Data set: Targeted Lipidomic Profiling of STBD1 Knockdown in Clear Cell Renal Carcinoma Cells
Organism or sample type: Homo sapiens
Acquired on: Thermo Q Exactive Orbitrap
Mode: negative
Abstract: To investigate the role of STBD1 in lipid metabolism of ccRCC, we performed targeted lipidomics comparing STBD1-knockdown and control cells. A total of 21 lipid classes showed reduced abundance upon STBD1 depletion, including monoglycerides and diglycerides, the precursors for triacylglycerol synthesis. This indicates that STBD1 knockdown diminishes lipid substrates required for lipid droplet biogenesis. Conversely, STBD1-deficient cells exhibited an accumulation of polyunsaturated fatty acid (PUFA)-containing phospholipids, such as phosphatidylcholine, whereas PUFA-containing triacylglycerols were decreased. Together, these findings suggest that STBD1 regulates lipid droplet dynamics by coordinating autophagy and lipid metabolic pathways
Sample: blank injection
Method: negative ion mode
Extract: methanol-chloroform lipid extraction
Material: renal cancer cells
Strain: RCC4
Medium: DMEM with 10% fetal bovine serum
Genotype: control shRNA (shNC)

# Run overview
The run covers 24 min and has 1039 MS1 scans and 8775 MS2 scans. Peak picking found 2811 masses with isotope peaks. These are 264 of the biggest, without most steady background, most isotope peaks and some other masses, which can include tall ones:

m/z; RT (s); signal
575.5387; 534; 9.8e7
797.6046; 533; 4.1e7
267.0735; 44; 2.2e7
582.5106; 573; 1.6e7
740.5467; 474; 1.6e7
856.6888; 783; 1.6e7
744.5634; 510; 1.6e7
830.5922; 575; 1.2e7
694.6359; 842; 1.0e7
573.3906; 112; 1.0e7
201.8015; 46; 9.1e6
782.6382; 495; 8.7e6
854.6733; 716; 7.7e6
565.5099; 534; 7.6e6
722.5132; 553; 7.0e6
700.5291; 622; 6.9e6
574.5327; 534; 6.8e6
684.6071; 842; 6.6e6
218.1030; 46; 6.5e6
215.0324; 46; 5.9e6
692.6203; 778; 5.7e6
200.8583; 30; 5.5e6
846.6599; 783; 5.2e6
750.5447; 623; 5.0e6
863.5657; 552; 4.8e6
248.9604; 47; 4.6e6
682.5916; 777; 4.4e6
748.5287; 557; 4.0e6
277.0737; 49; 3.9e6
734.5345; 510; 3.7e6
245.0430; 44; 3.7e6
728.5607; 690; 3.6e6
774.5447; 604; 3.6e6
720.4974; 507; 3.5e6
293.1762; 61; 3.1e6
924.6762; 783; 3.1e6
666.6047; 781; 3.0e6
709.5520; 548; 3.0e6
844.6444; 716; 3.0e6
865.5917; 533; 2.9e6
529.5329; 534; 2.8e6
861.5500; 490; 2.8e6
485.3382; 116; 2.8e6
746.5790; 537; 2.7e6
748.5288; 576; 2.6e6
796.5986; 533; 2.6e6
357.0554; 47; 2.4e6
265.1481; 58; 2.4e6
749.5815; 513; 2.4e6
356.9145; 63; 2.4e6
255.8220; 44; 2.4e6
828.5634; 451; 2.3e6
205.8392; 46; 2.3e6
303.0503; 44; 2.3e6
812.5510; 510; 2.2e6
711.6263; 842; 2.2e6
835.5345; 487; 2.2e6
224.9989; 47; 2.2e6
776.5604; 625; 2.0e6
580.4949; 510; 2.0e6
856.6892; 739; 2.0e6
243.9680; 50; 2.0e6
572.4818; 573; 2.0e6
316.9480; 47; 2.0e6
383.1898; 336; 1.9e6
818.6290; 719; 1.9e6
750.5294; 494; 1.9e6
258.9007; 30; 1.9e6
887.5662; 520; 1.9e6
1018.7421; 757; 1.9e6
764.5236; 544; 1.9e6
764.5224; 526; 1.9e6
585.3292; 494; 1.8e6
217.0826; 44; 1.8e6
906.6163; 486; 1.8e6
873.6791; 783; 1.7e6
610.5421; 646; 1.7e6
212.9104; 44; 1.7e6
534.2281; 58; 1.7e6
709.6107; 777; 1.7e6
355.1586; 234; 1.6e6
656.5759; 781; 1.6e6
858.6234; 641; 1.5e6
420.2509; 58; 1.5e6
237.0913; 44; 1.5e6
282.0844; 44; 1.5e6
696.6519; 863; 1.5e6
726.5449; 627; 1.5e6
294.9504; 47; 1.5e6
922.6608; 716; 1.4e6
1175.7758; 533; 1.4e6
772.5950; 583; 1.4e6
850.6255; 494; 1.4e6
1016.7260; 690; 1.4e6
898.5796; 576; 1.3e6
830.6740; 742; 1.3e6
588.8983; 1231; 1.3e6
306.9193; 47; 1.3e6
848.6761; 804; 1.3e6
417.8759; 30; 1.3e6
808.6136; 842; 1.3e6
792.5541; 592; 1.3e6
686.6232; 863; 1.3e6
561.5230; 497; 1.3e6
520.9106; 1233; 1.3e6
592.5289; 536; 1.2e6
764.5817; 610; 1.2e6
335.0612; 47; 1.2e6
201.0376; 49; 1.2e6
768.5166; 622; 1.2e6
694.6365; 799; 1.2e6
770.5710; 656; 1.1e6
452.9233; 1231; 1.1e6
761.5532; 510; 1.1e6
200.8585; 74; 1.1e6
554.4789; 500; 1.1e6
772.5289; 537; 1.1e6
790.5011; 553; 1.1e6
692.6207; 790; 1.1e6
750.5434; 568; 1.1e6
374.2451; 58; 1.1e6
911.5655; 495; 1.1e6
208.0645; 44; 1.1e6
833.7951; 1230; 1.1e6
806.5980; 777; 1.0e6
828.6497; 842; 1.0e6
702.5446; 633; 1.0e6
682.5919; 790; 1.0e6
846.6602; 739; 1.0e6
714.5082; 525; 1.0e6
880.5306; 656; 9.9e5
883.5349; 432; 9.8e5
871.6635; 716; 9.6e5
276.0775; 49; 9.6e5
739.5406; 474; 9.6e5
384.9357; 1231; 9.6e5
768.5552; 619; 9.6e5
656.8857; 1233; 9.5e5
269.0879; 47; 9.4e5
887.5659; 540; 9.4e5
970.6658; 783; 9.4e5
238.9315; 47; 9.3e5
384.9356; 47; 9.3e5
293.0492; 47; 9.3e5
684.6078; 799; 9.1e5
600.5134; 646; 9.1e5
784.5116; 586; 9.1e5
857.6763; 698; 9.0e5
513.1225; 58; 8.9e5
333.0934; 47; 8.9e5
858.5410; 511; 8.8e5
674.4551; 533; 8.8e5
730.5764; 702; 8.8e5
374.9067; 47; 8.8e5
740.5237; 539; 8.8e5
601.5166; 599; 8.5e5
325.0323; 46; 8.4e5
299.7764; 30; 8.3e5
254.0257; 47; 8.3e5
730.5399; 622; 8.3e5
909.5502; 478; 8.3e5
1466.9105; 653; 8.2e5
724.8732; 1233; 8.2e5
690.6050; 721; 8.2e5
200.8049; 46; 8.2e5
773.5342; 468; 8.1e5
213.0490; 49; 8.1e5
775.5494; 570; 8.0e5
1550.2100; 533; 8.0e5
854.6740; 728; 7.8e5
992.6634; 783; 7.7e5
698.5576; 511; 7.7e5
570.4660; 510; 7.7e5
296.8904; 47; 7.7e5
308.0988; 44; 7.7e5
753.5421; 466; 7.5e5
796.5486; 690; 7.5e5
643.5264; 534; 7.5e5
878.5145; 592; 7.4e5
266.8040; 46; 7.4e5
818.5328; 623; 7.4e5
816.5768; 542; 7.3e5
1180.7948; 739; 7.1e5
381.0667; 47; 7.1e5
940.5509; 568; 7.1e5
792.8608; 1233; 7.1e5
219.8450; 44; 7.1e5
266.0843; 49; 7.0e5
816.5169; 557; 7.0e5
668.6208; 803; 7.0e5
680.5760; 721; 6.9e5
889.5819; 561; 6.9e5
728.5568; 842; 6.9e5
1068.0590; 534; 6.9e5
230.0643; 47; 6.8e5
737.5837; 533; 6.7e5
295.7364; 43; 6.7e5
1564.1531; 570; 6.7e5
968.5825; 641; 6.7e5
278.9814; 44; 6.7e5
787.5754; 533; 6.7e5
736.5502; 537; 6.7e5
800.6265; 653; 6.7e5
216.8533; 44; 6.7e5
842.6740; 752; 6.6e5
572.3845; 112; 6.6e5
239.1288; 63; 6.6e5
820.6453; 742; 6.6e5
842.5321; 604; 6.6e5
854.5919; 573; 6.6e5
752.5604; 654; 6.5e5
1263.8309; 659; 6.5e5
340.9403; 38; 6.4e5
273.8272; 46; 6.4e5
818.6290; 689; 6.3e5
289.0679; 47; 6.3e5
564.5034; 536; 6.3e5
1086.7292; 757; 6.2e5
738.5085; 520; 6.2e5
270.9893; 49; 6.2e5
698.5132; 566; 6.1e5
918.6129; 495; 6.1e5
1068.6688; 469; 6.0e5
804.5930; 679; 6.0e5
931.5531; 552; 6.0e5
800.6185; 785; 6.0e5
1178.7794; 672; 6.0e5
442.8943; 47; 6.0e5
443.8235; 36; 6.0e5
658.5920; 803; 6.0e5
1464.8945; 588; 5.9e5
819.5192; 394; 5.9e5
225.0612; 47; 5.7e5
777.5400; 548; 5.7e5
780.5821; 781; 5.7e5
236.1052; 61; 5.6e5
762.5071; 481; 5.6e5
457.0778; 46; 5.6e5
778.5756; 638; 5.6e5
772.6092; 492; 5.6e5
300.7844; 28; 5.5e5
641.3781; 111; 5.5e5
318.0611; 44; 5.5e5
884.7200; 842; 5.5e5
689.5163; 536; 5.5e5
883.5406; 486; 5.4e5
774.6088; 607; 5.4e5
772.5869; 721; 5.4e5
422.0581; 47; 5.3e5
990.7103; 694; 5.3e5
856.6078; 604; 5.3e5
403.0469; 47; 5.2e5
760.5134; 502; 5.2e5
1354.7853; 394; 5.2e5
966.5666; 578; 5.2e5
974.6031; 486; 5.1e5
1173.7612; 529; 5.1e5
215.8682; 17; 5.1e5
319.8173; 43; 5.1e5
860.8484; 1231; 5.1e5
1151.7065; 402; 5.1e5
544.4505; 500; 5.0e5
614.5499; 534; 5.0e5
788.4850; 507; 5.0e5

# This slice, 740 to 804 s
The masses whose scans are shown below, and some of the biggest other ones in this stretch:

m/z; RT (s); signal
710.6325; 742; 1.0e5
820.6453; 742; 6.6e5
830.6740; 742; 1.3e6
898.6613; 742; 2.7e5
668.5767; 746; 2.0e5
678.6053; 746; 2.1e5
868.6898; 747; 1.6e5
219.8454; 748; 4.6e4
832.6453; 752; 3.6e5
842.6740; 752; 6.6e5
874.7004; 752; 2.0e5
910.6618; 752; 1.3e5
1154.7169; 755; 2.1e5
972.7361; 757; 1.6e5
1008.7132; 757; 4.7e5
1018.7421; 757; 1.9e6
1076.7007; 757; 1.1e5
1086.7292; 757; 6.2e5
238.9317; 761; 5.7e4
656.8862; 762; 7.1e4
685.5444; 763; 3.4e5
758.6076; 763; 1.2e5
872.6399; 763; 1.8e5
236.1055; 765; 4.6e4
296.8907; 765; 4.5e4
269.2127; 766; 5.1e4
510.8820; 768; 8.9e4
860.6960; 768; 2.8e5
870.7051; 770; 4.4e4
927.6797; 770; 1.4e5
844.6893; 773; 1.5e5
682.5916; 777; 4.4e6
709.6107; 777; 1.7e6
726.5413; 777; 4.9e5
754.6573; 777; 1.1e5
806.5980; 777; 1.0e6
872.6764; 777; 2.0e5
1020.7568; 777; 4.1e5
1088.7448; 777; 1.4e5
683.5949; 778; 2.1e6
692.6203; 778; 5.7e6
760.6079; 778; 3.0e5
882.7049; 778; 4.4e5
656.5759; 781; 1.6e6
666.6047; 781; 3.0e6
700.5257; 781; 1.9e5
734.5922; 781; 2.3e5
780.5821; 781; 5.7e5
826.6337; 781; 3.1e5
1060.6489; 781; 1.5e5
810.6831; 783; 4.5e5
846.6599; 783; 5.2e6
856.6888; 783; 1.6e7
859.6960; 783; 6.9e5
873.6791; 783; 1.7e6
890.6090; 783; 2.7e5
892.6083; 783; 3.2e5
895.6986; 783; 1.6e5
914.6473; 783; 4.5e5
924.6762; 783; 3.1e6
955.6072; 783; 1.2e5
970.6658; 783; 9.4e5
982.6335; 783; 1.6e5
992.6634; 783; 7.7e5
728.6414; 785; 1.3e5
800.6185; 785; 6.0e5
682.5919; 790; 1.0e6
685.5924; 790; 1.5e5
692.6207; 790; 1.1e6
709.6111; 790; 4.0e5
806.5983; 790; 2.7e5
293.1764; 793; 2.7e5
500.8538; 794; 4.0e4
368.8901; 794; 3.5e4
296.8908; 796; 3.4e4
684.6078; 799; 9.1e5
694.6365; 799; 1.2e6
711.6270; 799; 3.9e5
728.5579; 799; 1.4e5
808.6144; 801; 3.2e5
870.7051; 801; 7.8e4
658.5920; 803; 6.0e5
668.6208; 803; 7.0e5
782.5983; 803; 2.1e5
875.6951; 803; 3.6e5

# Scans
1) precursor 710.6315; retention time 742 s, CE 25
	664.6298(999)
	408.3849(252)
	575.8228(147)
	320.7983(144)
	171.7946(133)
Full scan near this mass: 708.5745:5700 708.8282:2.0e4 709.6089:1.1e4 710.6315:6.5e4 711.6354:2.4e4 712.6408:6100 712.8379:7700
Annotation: Best ion formula, uncertain: C43H84NO6-.

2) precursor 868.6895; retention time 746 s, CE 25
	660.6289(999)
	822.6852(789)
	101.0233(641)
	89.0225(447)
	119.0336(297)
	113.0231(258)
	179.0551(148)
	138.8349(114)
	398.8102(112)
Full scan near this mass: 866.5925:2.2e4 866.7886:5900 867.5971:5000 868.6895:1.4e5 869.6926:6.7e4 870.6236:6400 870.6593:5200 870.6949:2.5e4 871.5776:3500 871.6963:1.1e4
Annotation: The ion is C50H94NO10-.

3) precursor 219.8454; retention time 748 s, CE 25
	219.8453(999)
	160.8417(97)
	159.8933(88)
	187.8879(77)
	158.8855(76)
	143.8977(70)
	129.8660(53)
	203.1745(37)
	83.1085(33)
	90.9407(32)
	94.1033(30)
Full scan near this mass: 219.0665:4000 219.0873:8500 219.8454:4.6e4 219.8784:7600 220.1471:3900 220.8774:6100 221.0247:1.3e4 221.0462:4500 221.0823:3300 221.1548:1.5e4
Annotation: Likely inorganic or metal-containing ion.

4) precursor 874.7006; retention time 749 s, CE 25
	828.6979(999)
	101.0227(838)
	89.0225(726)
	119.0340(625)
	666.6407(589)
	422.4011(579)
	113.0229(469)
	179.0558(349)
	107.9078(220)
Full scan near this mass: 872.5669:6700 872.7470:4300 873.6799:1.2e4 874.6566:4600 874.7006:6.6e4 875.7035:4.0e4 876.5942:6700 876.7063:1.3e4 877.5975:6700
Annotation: The ion is C49H96NO11-.

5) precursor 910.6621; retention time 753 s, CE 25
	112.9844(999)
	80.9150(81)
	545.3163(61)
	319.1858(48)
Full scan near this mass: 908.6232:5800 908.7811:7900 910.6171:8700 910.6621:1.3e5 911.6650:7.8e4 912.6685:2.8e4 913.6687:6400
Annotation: Best ion formula, uncertain: C49H93NNaO12-. Another ion of the same compound would help confirm this.

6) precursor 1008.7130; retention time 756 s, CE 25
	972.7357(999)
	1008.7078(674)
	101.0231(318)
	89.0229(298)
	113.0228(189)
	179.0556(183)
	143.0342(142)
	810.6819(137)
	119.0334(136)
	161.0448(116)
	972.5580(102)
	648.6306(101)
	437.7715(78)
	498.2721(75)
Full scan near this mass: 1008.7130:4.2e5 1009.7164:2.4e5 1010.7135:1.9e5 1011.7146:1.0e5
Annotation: C54H103ClNO13-; most likely C54H103NO13 as [M+Cl]-. No structure assigned.
Assigned peaks: 143.0342: C6H7O4-; 161.0448: C6H9O5-; 179.0556: C6H11O6-; 498.2721: C25H40NO9-; 648.6306: C42H82NO3-; 810.6819: C48H92NO8-; 972.7357: C54H102NO13- loss of HCl; 1008.7078: C54H103ClNO13- precursor

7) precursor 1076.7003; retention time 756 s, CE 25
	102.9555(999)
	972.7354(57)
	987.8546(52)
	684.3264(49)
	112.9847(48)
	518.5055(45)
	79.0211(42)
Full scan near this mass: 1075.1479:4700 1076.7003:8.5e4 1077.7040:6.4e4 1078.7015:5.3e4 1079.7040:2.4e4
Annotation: Best ion formula, uncertain: C55H104ClNNaO15-. Another ion of the same compound would help confirm this.

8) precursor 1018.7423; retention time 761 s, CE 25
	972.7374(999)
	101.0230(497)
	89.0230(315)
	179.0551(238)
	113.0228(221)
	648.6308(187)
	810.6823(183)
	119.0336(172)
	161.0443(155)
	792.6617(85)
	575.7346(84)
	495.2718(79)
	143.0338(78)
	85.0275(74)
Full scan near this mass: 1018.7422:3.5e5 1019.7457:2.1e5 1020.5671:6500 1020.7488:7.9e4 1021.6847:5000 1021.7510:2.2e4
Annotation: Comes out with scan 6, and the two masses fit one molecule, C54H103NO13, as [M+Cl]- there and [M+HCOO]- here. The ion is then C55H104NO15-.

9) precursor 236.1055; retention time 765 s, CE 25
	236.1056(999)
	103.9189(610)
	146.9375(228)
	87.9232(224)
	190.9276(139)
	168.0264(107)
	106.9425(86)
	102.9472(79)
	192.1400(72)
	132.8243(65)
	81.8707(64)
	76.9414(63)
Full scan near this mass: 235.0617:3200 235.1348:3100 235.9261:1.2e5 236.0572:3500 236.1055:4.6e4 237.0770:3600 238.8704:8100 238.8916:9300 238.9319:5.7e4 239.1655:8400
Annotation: Likely inorganic or metal-containing ion. The spectrum may be mixed.

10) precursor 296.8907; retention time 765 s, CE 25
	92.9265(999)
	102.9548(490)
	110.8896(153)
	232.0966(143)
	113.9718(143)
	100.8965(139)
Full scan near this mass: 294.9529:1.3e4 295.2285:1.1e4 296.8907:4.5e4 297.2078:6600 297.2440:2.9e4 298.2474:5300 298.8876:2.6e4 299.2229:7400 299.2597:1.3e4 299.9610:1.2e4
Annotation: Likely inorganic or metal-containing ion.

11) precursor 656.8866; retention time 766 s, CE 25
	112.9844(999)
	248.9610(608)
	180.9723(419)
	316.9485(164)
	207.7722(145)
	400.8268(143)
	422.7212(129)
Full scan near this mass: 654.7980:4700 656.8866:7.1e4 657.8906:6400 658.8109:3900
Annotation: Likely inorganic or metal-containing ion.

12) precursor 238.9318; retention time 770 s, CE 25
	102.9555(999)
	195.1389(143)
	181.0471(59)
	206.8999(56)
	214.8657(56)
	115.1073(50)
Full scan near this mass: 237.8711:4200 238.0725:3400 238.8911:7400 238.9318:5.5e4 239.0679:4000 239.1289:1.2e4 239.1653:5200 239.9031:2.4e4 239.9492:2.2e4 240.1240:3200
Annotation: Likely inorganic or metal-containing ion.

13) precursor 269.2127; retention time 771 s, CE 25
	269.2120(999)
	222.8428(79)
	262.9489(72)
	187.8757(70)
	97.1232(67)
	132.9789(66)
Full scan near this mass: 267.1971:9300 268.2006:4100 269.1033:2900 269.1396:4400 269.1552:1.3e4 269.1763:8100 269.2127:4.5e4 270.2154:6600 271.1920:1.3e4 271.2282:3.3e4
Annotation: The ion is C16H29O3-. A better scan would help confirm this.

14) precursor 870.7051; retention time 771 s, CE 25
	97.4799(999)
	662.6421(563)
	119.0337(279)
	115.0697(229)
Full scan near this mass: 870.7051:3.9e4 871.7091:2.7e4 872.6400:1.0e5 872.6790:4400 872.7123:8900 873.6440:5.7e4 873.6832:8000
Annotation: The ion is C50H96NO10-. A better scan would help confirm this. Some main peaks are unassigned, so the spectrum may be mixed.

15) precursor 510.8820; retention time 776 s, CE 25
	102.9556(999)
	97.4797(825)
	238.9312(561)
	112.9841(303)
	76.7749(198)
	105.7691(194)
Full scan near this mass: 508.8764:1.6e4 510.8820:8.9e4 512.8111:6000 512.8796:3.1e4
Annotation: Likely inorganic or metal-containing ion.

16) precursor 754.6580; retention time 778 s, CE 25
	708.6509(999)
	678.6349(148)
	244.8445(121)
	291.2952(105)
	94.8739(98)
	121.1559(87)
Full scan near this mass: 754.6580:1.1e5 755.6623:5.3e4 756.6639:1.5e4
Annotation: Best ion formula, uncertain: C45H88NO7-.
Assigned peaks: 708.6509: C44H86NO5- loss of CH2O2

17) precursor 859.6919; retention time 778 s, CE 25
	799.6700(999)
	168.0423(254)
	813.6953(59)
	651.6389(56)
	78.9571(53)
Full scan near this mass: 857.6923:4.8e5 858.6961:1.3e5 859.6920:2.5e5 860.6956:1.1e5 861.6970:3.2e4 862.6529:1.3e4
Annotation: SM 42:1;O2, C47H95N2O6P, [M+HCOO]-; sphingomyelin by its class-specific fragments. Only the total of carbons and double bonds is known.
Assigned peaks: 168.0423: C4H11NO4P-; 651.6389: C41H83N2O3-; 799.6700: C46H92N2O6P- loss of C2H4O2

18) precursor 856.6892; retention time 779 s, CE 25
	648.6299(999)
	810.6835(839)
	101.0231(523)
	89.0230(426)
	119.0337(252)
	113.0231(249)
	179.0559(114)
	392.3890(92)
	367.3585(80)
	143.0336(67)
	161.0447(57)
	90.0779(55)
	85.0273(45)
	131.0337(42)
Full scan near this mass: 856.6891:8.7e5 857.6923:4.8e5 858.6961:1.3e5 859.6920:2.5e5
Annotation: The ion is C49H94NO10-.
Assigned peaks: 161.0447: C6H9O5-; 179.0559: C6H11O6-; 367.3585: C24H47O2-; 392.3890: C26H50NO-; 648.6299: C42H82NO3-; 810.6835: C48H92NO8- loss of CH2O2

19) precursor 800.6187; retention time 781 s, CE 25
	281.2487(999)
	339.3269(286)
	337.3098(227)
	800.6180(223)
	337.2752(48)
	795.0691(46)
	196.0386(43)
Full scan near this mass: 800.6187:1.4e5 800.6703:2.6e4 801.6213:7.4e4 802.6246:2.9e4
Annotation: phosphatidylethanolamine; PE 18:1_22:0; C45H88NO8P; [M-H]-.
Assigned peaks: 196.0386: C5H11NO5P-; 281.2487: C18H33O2-; 337.2752: C21H37O3-; 339.3269: C22H43O2-; 800.6180: C45H87NO8P- precursor

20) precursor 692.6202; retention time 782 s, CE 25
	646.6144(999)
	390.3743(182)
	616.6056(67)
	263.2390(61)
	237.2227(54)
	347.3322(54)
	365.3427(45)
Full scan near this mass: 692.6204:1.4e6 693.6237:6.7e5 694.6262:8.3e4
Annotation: The ion is C43H82NO5-. Class: Sphingolipids.
Assigned peaks: 237.2227: C16H29O-; 263.2390: C18H31O-; 347.3322: C24H43O-; 365.3427: C24H45O2-; 390.3743: C26H48NO-; 646.6144: C42H80NO3- loss of CH2O2

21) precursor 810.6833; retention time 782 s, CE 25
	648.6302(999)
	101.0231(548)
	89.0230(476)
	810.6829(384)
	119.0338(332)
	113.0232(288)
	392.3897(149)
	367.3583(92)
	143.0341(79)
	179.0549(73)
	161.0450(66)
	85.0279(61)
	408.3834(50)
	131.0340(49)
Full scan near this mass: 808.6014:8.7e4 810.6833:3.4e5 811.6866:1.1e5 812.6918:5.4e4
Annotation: Elutes with scan 18, and the two masses fit one molecule, C48H93NO8, as [M+HCOO]- there and [M-H]- here. Lipid HexCer 42:1;O2 (C48H93NO8, [M-H]-); chains and positions are not fixed.

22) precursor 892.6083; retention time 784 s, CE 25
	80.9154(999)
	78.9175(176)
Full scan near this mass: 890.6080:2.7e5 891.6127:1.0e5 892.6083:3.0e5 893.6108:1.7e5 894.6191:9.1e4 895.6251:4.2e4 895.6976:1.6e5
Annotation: Best ion formula, uncertain: C50H87NO10P-. Some main peaks are unassigned, so the spectrum may be mixed.

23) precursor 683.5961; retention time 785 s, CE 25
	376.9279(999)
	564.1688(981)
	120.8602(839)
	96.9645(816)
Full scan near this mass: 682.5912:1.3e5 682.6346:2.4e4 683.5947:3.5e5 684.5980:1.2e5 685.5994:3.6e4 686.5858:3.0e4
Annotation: Likely inorganic or metal-containing ion.

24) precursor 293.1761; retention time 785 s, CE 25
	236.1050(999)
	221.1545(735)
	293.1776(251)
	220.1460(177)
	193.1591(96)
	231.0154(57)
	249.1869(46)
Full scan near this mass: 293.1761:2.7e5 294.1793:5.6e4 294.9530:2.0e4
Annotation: C17H25O4-; most likely C17H26O4 as [M-H]-. No structure assigned.
Assigned peaks: 193.1591: C13H21O-; 220.1460: C14H20O2-•; 221.1545: C14H21O2- loss of C3H4O2; 236.1050: C13H16O4-•; 249.1869: C16H25O2- loss of CO2; 293.1776: C17H25O4- precursor
Candidates for C17H26O4 [M-H]-, with the chance of each: CC(C)(C)C1=CC(O)(CCC(=O)O)C=C(C(C)(C)C)C1=O, p=37%; CCOC(=O)C1=CC(O)(C(C)(C)C)C(=O)C(C(C)(C)C)=C1, p=4%; (3,5-ditert-butyl-4-hydroxyphenyl) 3-hydroxypropanoate, CC(C)(C)c1cc(OC(=O)CCO)cc(C(C)(C)C)c1O, p=4%; not listed, p=55%

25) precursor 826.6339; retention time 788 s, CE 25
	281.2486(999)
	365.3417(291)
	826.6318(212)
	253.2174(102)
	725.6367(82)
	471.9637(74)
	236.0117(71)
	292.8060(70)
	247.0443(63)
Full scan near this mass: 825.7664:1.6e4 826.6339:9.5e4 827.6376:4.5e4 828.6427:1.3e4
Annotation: Lipid PE 42:2 (C47H90NO8P, [M-H]-); chains and positions are not fixed.
Assigned peaks: 236.0117: C10H7NO4P-; 253.2174: C16H29O2-; 281.2486: C18H33O2-; 365.3417: C24H45O2-; 826.6318: C47H89NO8P- precursor

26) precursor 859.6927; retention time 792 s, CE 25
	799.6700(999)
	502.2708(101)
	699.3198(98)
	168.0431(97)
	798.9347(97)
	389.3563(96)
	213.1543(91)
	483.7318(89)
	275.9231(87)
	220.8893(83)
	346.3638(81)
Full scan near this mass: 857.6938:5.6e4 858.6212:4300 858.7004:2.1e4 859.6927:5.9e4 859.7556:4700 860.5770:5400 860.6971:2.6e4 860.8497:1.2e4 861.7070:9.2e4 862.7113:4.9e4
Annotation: sphingomyelin; SM 42:1;O2; C47H95N2O6P; [M+HCOO]-. Sum composition; the individual chains are not resolved.
Assigned peaks: 168.0431: C4H11NO4P-; 799.6700: C46H92N2O6P- loss of C2H4O2

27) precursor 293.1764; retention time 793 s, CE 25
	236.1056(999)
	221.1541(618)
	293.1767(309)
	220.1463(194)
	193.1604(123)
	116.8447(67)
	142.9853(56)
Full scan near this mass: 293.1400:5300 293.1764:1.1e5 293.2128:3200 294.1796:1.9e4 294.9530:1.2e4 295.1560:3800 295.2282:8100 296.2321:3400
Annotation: C17H25O4-; most likely C17H26O4 as [M-H]-. No structure assigned.
Assigned peaks: 193.1604: C13H21O-; 220.1463: C14H20O2-•; 221.1541: C14H21O2- loss of C3H4O2; 236.1056: C13H16O4-•; 293.1767: C17H25O4- precursor
Candidates for C17H26O4 [M-H]-, with the chance of each: CC(C)(C)C1=CC(O)(CCC(=O)O)C=C(C(C)(C)C)C1=O, p=36%; CCOC(=O)C1=CC(O)(C(C)(C)C)C(=O)C(C(C)(C)C)=C1, p=4%; (3,5-ditert-butyl-4-hydroxyphenyl) 3-hydroxypropanoate, CC(C)(C)c1cc(OC(=O)CCO)cc(C(C)(C)C)c1O, p=4%; not listed, p=56%

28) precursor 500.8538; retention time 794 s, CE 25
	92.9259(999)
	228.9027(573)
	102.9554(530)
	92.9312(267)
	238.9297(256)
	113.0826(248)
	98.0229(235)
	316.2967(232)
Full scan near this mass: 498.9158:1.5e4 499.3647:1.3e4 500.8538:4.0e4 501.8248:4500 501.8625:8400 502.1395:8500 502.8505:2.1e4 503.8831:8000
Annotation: Likely inorganic or metal-containing ion.

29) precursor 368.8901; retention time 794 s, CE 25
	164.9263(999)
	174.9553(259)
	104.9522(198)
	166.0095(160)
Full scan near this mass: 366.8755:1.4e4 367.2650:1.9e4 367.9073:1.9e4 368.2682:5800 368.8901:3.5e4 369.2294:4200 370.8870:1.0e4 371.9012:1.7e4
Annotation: Likely inorganic or metal-containing ion.

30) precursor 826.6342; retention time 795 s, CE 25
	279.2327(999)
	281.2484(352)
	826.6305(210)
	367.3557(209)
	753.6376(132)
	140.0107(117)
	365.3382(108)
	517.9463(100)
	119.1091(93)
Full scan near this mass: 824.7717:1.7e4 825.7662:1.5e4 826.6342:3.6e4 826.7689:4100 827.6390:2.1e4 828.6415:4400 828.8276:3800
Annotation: C47H89NO8P-; most likely C47H90NO8P as [M-H]-. No structure assigned. Class: Glycerophospholipids.
Assigned peaks: 140.0107: C6H4O4-•; 279.2327: C18H31O2-; 281.2484: C18H33O2-; 826.6305: C47H89NO8P- precursor

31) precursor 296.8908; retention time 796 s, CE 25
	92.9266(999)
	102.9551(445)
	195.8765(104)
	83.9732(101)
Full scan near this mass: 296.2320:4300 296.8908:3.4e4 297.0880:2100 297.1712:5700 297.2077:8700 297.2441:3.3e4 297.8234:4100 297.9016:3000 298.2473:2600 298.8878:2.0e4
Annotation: Likely inorganic or metal-containing ion. The spectrum may be mixed.

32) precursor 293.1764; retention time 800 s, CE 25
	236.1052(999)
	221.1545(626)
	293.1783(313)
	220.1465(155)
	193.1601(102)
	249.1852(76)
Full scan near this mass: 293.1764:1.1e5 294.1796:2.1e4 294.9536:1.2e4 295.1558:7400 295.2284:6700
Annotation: C17H25O4-; most likely C17H26O4 as [M-H]-. No structure assigned.
Assigned peaks: 193.1601: C13H21O-; 220.1465: C14H20O2-•; 221.1545: C14H21O2- loss of C3H4O2; 236.1052: C13H16O4-•; 249.1852: C16H25O2- loss of CO2; 293.1783: C17H25O4- precursor
Candidates for C17H26O4 [M-H]-, with the chance of each: CC(C)(C)C1=CC(O)(CCC(=O)O)C=C(C(C)(C)C)C1=O, p=37%; CCOC(=O)C1=CC(O)(C(C)(C)C)C(=O)C(C(C)(C)C)=C1, p=4%; (3,5-ditert-butyl-4-hydroxyphenyl) 3-hydroxypropanoate, CC(C)(C)c1cc(OC(=O)CCO)cc(C(C)(C)C)c1O, p=4%; not listed, p=55%

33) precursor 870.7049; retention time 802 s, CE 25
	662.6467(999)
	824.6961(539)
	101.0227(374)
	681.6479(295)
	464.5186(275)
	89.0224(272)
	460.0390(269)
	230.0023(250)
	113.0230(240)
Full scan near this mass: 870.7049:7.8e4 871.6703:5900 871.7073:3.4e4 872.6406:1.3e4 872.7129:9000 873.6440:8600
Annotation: C50H96NO10-; most likely C49H95NO8 as [M+HCOO]-. No structure assigned.
Assigned peaks: 464.5186: C32H66N-; 662.6467: C43H84NO3-; 824.6961: C49H94NO8- loss of CH2O2

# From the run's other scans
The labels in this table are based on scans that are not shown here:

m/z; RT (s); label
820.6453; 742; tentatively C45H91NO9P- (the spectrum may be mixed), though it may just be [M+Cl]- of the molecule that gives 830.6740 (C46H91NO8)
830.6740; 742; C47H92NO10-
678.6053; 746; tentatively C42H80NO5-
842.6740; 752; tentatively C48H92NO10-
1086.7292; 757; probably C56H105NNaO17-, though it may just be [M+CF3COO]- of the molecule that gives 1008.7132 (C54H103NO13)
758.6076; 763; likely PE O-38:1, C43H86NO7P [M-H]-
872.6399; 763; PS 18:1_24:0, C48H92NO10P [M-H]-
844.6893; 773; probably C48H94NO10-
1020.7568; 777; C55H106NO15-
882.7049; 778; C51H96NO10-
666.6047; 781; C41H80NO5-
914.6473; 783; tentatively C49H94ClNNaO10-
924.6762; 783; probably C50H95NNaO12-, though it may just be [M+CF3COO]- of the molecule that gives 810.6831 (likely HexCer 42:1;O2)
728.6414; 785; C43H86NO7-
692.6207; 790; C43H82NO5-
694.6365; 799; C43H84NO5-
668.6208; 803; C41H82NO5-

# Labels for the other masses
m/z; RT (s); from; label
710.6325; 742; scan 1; tentatively C43H84NO6-
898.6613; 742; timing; probably [M+HCOO+HCOONa]- of the molecule that gives 830.6740 (C46H91NO8)
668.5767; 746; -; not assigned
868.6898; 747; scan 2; probably C50H94NO10-
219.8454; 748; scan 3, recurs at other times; probably an inorganic or metal-containing ion (perhaps background, or a peak's tail)
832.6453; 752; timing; probably [M+Cl]- of the molecule that gives 842.6740 (tentatively C47H91NO8)
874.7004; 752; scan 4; probably C49H96NO11-
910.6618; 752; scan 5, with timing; probably [M+HCOO+HCOONa]- of the molecule that gives 842.6740 (tentatively C47H91NO8)
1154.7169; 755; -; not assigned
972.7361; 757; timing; probably [M-H]- of the molecule that gives 1008.7132 (C54H103NO13)
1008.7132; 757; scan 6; probably C54H103NO13 [M+Cl]-
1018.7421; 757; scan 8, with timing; probably [M+HCOO]- of the molecule that gives 1008.7132 (C54H103NO13)
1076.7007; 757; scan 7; tentatively C55H104ClNNaO15-
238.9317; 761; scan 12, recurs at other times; probably an inorganic or metal-containing ion (perhaps background, or a peak's tail)
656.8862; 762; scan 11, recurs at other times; probably an inorganic or metal-containing ion (perhaps background, or a peak's tail)
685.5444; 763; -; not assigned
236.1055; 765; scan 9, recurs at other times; probably an inorganic or metal-containing ion (perhaps background, or a peak's tail)
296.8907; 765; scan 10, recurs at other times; probably an inorganic or metal-containing ion (perhaps background, or a peak's tail)
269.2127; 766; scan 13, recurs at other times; probably C16H29O3- (perhaps background, or a peak's tail)
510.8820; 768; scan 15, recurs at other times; probably an inorganic or metal-containing ion (perhaps background, or a peak's tail)
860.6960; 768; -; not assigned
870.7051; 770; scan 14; probably C50H96NO10- (the spectrum may be mixed)
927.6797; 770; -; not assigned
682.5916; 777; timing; probably [M+Cl]- of the molecule that gives 692.6203 (C42H81NO3)
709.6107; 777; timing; probably [M+NO3]- of the molecule that gives 692.6203 (C42H81NO3)
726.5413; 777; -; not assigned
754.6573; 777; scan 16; tentatively C45H88NO7-
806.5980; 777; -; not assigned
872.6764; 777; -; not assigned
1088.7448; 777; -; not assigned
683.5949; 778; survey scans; probably an isotope peak of 682.5916
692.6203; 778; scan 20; C43H82NO5-, which with 682.5916, 709.6107 and 760.6079 fits [M+HCOO]- of C42H81NO3
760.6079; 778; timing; probably [M+HCOO+HCOONa]- of the molecule that gives 692.6203 (C42H81NO3)
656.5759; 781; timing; probably [M+Cl]- of the molecule that gives 666.6047 (C40H79NO3)
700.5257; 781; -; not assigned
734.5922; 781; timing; probably [M+HCOO+HCOONa]- of the molecule that gives 666.6047 (C40H79NO3)
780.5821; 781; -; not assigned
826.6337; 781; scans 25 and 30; PE 42:2, C47H90NO8P [M-H]-
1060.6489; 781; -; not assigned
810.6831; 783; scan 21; likely HexCer 42:1;O2, C48H93NO8 [M-H]-
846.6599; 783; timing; probably [M+Cl]- of the molecule that gives 810.6831 (likely HexCer 42:1;O2)
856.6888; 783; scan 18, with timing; probably [M+HCOO]- of the molecule that gives 810.6831 (likely HexCer 42:1;O2)
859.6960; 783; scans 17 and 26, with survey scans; probably an isotope peak of 856.6888, and not the ion that its scan alone suggests
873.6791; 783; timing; probably [M+NO3]- of the molecule that gives 810.6831 (likely HexCer 42:1;O2)
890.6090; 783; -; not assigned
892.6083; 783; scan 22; tentatively C50H87NO10P- (the spectrum may be mixed)
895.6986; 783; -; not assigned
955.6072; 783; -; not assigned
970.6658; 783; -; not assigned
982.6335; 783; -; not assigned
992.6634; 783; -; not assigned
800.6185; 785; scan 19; PE 18:1_22:0, C45H88NO8P [M-H]-
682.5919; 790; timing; probably [M+Cl]- of the molecule that gives 692.6207 (C42H81NO3)
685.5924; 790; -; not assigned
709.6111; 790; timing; probably [M+NO3]- of the molecule that gives 692.6207 (C42H81NO3)
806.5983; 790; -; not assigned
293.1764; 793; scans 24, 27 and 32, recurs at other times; probably C17H26O4 [M-H]- (perhaps background, or a peak's tail)
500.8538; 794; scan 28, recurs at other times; probably an inorganic or metal-containing ion (perhaps background, or a peak's tail)
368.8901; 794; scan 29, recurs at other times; probably an inorganic or metal-containing ion (perhaps background, or a peak's tail)
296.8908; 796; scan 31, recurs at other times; probably an inorganic or metal-containing ion (perhaps background, or a peak's tail)
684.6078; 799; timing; probably [M+Cl]- of the molecule that gives 694.6365 (C42H83NO3)
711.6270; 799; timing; probably [M+NO3]- of the molecule that gives 694.6365 (C42H83NO3)
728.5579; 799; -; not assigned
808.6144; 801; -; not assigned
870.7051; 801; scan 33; probably C49H95NO8 [M+HCOO]-
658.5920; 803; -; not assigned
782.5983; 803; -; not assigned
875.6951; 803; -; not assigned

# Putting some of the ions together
- At 742 s, 2 masses probably come from one molecule, C46H91NO8: 830.6740 [M+HCOO]- and 898.6613 [M+HCOO+HCOONa]-.
- At 752 s, 3 masses probably come from one molecule, C47H91NO8: 842.6740 [M+HCOO]-, 832.6453 [M+Cl]- and 910.6618 [M+HCOO+HCOONa]-.
- At 757 s, 3 masses probably come from one molecule, C54H103NO13: 1008.7132 [M+Cl]-, 972.7361 [M-H]- and 1018.7421 [M+HCOO]-.
- At 778 s, 4 masses probably come from one molecule, C42H81NO3: 692.6203 [M+HCOO]-, 682.5916 [M+Cl]-, 709.6107 [M+NO3]- and 760.6079 [M+HCOO+HCOONa]-.
- At 781 s, 3 masses probably come from one molecule, C40H79NO3: 666.6047 [M+HCOO]-, 656.5759 [M+Cl]- and 734.5922 [M+HCOO+HCOONa]-.
- At 783 s, 4 masses probably come from one molecule, likely HexCer 42:1;O2 (C48H93NO8): 810.6831 [M-H]-, 856.6888 [M+HCOO]-, 846.6599 [M+Cl]- and 873.6791 [M+NO3]-.
- At 790 s, 3 masses probably come from one molecule, C42H81NO3: 692.6207 [M+HCOO]-, 682.5919 [M+Cl]- and 709.6111 [M+NO3]-.
- At 799 s, 3 masses probably come from one molecule, C42H83NO3: 694.6365 [M+HCOO]-, 684.6078 [M+Cl]- and 711.6270 [M+NO3]-.